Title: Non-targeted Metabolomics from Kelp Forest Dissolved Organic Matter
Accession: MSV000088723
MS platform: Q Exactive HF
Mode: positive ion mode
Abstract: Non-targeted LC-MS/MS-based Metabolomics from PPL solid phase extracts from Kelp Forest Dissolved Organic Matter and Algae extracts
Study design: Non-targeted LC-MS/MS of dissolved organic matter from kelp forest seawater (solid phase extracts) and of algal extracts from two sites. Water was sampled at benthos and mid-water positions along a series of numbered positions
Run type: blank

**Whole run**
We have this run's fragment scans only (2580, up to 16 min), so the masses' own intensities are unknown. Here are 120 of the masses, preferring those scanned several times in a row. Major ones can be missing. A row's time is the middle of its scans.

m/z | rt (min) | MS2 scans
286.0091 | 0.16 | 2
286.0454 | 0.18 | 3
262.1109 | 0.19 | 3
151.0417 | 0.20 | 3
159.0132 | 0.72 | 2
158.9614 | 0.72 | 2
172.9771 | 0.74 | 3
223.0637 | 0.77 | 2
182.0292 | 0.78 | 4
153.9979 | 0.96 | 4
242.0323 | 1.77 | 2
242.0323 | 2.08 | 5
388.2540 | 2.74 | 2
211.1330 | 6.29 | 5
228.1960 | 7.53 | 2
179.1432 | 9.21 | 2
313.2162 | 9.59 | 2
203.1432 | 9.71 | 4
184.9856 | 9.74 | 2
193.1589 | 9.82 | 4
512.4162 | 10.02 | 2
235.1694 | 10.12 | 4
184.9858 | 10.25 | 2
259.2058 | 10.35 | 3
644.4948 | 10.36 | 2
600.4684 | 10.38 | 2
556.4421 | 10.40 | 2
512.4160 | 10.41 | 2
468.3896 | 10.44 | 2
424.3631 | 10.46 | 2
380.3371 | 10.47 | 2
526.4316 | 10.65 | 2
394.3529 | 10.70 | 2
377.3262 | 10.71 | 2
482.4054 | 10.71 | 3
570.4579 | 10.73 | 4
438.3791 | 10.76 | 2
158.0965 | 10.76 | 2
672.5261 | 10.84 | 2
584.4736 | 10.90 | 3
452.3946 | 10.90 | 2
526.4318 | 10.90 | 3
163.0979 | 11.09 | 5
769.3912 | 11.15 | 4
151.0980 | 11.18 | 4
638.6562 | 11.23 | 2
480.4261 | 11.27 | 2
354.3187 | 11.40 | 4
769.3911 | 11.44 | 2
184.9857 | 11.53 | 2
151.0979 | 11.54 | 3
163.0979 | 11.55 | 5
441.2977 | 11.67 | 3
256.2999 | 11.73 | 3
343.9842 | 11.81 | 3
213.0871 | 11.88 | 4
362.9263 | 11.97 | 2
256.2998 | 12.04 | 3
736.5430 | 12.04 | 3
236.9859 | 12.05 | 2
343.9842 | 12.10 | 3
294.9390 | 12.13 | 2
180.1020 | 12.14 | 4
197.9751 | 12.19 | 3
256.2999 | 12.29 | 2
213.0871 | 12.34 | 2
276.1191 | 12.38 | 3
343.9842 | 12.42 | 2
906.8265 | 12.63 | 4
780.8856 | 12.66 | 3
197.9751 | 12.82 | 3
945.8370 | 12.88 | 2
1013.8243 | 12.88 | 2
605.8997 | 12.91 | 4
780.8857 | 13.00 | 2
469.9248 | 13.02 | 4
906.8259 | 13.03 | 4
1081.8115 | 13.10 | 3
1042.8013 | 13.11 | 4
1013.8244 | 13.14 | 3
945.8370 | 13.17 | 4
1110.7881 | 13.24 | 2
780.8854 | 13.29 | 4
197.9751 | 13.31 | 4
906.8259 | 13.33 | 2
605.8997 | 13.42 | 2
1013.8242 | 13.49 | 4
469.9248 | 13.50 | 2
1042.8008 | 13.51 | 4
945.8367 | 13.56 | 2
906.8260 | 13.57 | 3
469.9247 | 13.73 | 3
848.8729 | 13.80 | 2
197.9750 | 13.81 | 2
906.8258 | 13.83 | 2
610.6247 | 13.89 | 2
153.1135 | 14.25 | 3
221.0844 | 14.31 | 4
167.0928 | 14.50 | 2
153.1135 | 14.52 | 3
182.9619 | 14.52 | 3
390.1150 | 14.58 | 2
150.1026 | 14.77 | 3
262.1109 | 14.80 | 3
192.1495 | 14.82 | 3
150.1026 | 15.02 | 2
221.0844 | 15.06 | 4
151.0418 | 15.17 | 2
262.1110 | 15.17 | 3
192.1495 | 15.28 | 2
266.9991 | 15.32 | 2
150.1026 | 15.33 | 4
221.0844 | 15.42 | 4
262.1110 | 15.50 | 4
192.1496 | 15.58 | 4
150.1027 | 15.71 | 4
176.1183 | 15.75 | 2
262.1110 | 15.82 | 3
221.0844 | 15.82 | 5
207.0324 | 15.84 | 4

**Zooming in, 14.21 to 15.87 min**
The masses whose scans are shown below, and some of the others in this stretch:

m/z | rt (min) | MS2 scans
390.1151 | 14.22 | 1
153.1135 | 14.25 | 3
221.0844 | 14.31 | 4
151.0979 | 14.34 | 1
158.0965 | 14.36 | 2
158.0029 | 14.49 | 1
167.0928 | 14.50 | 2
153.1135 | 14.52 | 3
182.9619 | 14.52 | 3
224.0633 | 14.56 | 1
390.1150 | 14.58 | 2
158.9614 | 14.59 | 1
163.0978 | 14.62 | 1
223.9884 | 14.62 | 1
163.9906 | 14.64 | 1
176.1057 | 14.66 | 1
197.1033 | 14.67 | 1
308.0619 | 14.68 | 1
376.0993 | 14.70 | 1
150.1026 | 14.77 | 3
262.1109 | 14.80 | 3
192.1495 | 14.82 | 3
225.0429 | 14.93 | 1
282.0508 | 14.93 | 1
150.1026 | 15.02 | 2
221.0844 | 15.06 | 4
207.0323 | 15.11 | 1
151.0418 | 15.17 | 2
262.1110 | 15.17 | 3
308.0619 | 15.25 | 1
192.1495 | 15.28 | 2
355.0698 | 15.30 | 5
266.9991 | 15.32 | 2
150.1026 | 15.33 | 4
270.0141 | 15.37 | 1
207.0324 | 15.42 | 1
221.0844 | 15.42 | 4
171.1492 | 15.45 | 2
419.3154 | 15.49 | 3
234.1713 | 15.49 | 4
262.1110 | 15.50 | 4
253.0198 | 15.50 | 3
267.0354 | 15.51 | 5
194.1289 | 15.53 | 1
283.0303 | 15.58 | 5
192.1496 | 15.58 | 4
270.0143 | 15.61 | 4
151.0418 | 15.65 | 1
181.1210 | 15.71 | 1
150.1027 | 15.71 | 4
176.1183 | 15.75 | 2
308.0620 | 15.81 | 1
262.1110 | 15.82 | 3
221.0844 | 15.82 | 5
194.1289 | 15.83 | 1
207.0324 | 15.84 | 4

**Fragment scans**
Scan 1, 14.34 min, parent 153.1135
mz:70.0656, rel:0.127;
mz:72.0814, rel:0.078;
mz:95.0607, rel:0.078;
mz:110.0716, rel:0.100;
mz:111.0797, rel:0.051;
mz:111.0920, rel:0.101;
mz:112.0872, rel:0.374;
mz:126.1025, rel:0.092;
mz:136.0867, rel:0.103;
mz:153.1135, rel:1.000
Ion formula C7H13N4+; adduct and structure open.
Assigned peaks:
- m/z 70.0656 C4H8N+ (loss of C3H5N3)
- m/z 72.0814 C4H10N+ (loss of C3H3N3)
- m/z 95.0607 C5H7N2+ (loss of C2H6N2)
- m/z 110.0716 C5H8N3+ (loss of C2H5N)
- m/z 111.0920 C6H11N2+ (loss of CH2N2)
- m/z 112.0872 C5H10N3+ (loss of C2H3N)
- m/z 126.1025 C6H12N3+ (loss of HCN)
- m/z 136.0867 C7H10N3+ (loss of NH3)
- m/z 153.1135 C7H13N4+ (precursor)

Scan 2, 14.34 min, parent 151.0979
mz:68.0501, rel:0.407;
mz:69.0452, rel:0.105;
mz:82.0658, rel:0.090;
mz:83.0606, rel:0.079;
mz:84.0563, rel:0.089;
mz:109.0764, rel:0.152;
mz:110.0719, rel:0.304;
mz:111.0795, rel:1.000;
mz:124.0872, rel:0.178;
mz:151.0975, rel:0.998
Ion formula C7H11N4+; adduct and structure open.
Assigned peaks:
- m/z 68.0501 C4H6N+ (loss of C3H5N3)
- m/z 69.0452 C3H5N2+ (loss of C4H6N2)
- m/z 82.0658 C5H8N+ (loss of C2H3N3)
- m/z 83.0606 C4H7N2+ (loss of C3H4N2)
- m/z 84.0563 C3H6N3+ (loss of C4H5N)
- m/z 109.0764 C6H9N2+ (loss of CH2N2)
- m/z 110.0719 C5H8N3+ (loss of C2H3N)
- m/z 124.0872 C6H10N3+ (loss of HCN)
- m/z 151.0975 C7H11N4+ (precursor)

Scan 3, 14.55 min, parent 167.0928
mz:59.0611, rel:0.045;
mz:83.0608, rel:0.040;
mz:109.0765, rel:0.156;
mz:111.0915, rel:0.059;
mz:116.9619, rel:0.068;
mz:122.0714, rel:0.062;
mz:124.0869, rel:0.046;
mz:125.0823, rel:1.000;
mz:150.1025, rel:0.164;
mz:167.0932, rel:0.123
Tentative composition C7H11N4O+.
Assigned peaks:
- m/z 59.0611 C2H7N2+
- m/z 109.0765 C6H9N2+ (loss of CH2N2O)
- m/z 111.0915 C6H11N2+ (loss of CN2O)
- m/z 122.0714 C6H8N3+ (loss of CH3NO)
- m/z 124.0869 C6H10N3+ (loss of HNCO)
- m/z 125.0823 C5H9N4+ (loss of C2H2O)
- m/z 167.0932 C7H11N4O+ (precursor)

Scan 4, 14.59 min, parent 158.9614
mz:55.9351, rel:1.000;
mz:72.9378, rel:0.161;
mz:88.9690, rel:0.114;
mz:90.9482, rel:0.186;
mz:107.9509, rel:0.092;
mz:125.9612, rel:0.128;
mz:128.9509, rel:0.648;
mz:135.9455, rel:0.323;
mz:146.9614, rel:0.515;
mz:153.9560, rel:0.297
Reads as salt cluster ion.

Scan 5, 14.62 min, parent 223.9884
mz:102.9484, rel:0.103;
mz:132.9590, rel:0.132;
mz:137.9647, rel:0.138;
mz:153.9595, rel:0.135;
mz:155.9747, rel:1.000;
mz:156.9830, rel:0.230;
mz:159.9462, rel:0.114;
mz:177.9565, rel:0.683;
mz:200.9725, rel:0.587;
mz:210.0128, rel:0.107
Reads as inorganic or metal-containing ion.

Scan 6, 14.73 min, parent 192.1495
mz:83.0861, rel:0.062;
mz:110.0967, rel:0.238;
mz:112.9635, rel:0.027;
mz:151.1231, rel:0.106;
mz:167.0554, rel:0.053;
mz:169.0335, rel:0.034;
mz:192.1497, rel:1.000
Ion formula C11H18N3+; adduct and structure open.
Assigned peaks:
- m/z 83.0861 C6H11+
- m/z 110.0967 C7H12N+ (loss of C4H6N2)
- m/z 151.1231 C9H15N2+ (loss of C2H3N)
- m/z 192.1497 C11H18N3+ (precursor)

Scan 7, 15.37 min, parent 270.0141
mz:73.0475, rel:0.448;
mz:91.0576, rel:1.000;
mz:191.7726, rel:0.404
Reads as siloxane background ion. A better scan would help confirm this.

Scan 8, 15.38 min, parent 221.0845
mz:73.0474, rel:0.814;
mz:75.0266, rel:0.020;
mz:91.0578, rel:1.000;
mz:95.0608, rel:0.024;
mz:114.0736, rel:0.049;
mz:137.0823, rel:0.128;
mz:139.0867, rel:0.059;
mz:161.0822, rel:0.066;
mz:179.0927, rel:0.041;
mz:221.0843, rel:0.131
Reads as metal adduct ion.

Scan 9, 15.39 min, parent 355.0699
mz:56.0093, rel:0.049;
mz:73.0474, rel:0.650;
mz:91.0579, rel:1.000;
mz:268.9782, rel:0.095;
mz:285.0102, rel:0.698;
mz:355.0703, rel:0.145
Reads as siloxane background ion.

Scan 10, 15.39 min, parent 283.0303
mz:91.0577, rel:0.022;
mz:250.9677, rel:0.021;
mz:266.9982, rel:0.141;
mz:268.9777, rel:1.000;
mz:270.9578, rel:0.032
Reads as inorganic or metal-containing ion.

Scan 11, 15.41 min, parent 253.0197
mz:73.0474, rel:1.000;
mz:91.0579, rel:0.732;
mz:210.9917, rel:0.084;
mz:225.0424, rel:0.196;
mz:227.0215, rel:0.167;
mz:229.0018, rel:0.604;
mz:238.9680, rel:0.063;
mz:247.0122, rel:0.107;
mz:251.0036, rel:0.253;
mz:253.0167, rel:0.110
Probably not a sample metabolite as such: iron adduct ion, FeC7H17O4S+.

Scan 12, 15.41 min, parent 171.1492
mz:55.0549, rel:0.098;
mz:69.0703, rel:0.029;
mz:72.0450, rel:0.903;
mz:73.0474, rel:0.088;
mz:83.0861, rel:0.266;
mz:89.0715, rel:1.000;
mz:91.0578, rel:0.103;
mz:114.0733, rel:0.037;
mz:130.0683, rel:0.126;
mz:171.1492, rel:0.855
C9H19N2O+; most likely C9H18N2O as [M+H]+. No structure assigned.
Assigned peaks:
- m/z 55.0549 C4H7+
- m/z 72.0450 C3H6NO+ (loss of C6H13N)
- m/z 83.0861 C6H11+ (loss of C3H8N2O)
- m/z 89.0715 C3H9N2O+ (loss of C6H10)
- m/z 171.1492 C9H19N2O+ (precursor)
Ranked candidates for C9H18N2O [M+H]+:
- 0.15 3-Cyclohexyl-1,1-dimethylurea, CN(C)C(=O)NC1CCCCC1
- 0.85 not listed

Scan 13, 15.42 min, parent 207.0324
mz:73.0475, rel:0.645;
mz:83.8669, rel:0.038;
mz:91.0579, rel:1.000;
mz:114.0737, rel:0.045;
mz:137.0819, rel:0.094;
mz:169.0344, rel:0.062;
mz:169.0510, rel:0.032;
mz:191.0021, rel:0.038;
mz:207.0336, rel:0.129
Reads as metal adduct ion.

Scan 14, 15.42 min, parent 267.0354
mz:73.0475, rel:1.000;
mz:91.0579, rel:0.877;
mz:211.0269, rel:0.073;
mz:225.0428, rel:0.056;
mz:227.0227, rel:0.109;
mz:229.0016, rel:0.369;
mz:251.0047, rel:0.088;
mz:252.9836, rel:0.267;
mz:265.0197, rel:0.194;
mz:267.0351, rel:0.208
Reads as metal adduct ion. A better scan would help confirm this.

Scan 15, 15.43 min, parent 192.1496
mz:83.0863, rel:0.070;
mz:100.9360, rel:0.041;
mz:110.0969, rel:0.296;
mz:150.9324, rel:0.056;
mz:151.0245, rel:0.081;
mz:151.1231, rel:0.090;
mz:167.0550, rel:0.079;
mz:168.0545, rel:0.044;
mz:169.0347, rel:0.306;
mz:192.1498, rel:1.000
Tentative composition C11H18N3+.

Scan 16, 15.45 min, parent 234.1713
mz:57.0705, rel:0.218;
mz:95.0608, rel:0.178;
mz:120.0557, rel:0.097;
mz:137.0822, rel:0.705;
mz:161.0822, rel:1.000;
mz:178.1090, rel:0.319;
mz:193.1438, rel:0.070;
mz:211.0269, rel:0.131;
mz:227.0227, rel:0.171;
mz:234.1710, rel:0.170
C12H20N5+; most likely C12H19N5 as [M+H]+. No structure assigned.
Assigned peaks:
- m/z 57.0705 C4H9+
- m/z 95.0608 C5H7N2+
- m/z 120.0557 C6H6N3+
- m/z 137.0822 C6H9N4+ (loss of C6H11N)
- m/z 161.0822 C8H9N4+ (loss of C4H11N)
- m/z 178.1090 C8H12N5+ (loss of C4H8)
- m/z 234.1710 C12H20N5+ (precursor)

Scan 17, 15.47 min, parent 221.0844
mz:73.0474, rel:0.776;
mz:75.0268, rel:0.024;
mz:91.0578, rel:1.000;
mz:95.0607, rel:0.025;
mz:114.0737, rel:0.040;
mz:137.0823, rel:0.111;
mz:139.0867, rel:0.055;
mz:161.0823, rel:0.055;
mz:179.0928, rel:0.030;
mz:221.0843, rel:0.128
Reads as metal adduct ion.

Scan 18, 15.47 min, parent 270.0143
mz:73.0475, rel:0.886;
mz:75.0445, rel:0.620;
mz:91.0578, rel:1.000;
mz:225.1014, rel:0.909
Reads as siloxane background ion. A better scan would help confirm this.

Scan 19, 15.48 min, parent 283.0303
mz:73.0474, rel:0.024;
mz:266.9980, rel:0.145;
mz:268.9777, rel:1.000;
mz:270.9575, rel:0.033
Reads as inorganic or metal-containing ion.

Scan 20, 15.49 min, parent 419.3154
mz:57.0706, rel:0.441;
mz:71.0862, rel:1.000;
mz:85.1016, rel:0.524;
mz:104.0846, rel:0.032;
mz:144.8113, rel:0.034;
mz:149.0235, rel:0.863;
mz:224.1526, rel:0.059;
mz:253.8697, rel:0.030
C26H43O4+; most likely C26H42O4 as [M+H]+. No structure assigned. Class: Benzene and substituted derivatives.
Assigned peaks:
- m/z 57.0706 C4H9+
- m/z 71.0862 C5H11+
- m/z 85.1016 C6H13+
- m/z 149.0235 C8H5O3+

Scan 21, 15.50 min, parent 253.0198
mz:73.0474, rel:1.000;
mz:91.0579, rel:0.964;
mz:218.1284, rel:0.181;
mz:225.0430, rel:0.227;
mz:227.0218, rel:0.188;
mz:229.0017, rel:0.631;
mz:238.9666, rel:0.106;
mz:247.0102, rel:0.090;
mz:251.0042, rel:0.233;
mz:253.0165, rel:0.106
Probably not a sample metabolite as such: iron adduct ion, FeC7H17O4S+.

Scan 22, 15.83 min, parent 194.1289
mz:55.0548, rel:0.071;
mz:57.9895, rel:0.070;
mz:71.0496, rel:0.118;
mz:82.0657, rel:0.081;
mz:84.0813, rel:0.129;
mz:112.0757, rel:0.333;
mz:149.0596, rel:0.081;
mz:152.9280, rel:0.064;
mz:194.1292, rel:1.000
Ion formula C10H16N3O+; adduct and structure open.
Assigned peaks:
- m/z 55.0548 C4H7+
- m/z 71.0496 C4H7O+
- m/z 82.0657 C5H8N+
- m/z 84.0813 C5H10N+
- m/z 112.0757 C6H10NO+ (loss of C4H6N2)
- m/z 194.1292 C10H16N3O+ (precursor)

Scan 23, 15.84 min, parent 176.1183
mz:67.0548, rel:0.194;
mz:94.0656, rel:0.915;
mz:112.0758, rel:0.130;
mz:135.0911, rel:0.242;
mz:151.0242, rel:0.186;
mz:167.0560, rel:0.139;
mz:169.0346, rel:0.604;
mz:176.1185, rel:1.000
Ion formula C10H14N3+; adduct and structure open.
Assigned peaks:
- m/z 67.0548 C5H7+
- m/z 94.0656 C6H8N+ (loss of C4H6N2)
- m/z 135.0911 C8H11N2+ (loss of C2H3N)
- m/z 176.1185 C10H14N3+ (precursor)

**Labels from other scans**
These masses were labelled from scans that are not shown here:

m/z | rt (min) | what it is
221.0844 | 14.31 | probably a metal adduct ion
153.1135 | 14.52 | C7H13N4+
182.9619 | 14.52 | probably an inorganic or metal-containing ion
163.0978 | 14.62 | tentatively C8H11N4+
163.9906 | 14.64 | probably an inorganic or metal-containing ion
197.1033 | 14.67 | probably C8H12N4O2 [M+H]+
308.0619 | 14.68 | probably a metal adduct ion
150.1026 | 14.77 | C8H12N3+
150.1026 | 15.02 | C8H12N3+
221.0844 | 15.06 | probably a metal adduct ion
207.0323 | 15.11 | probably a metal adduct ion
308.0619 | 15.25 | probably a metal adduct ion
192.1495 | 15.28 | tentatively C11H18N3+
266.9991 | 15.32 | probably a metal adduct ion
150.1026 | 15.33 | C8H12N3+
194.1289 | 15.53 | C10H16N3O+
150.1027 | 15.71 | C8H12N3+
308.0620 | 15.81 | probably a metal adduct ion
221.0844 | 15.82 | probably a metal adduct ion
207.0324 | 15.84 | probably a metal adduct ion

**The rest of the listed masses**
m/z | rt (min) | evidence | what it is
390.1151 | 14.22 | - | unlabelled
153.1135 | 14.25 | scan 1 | C7H13N4+
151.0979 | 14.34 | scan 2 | C7H11N4+
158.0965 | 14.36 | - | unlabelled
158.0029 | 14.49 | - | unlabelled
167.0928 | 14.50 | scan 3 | tentatively C7H11N4O+
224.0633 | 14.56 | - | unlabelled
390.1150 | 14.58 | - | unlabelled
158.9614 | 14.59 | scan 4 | probably a salt cluster ion
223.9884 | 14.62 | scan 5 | probably an inorganic or metal-containing ion
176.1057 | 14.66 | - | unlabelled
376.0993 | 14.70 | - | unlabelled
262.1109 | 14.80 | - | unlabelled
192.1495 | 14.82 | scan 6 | C11H18N3+
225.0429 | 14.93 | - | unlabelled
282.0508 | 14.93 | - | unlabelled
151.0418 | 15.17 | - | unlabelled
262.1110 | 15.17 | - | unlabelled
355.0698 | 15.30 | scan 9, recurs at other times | probably a siloxane background ion (perhaps background, or a peak's tail)
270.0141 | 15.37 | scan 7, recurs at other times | probably a siloxane background ion (perhaps background, or a peak's tail)
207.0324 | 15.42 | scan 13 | probably a metal adduct ion
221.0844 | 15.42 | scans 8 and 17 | probably a metal adduct ion
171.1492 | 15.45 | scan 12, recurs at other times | probably C9H18N2O [M+H]+ (perhaps background, or a peak's tail)
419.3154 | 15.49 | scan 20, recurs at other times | probably C26H42O4 [M+H]+ (perhaps background, or a peak's tail)
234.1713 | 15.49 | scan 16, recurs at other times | probably C12H19N5 [M+H]+ (perhaps background, or a peak's tail)
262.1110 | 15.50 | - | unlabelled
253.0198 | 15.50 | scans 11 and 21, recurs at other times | probably an iron adduct ion (perhaps background, or a peak's tail)
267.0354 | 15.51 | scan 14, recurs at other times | probably a metal adduct ion (perhaps background, or a peak's tail)
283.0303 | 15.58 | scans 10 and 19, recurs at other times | probably an inorganic or metal-containing ion (perhaps background, or a peak's tail)
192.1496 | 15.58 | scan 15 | tentatively C11H18N3+
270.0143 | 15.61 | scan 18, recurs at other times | probably a siloxane background ion (perhaps background, or a peak's tail)
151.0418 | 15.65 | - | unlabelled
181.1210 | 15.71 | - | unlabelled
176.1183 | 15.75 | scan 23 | C10H14N3+
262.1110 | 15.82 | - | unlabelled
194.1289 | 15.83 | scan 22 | C10H16N3O+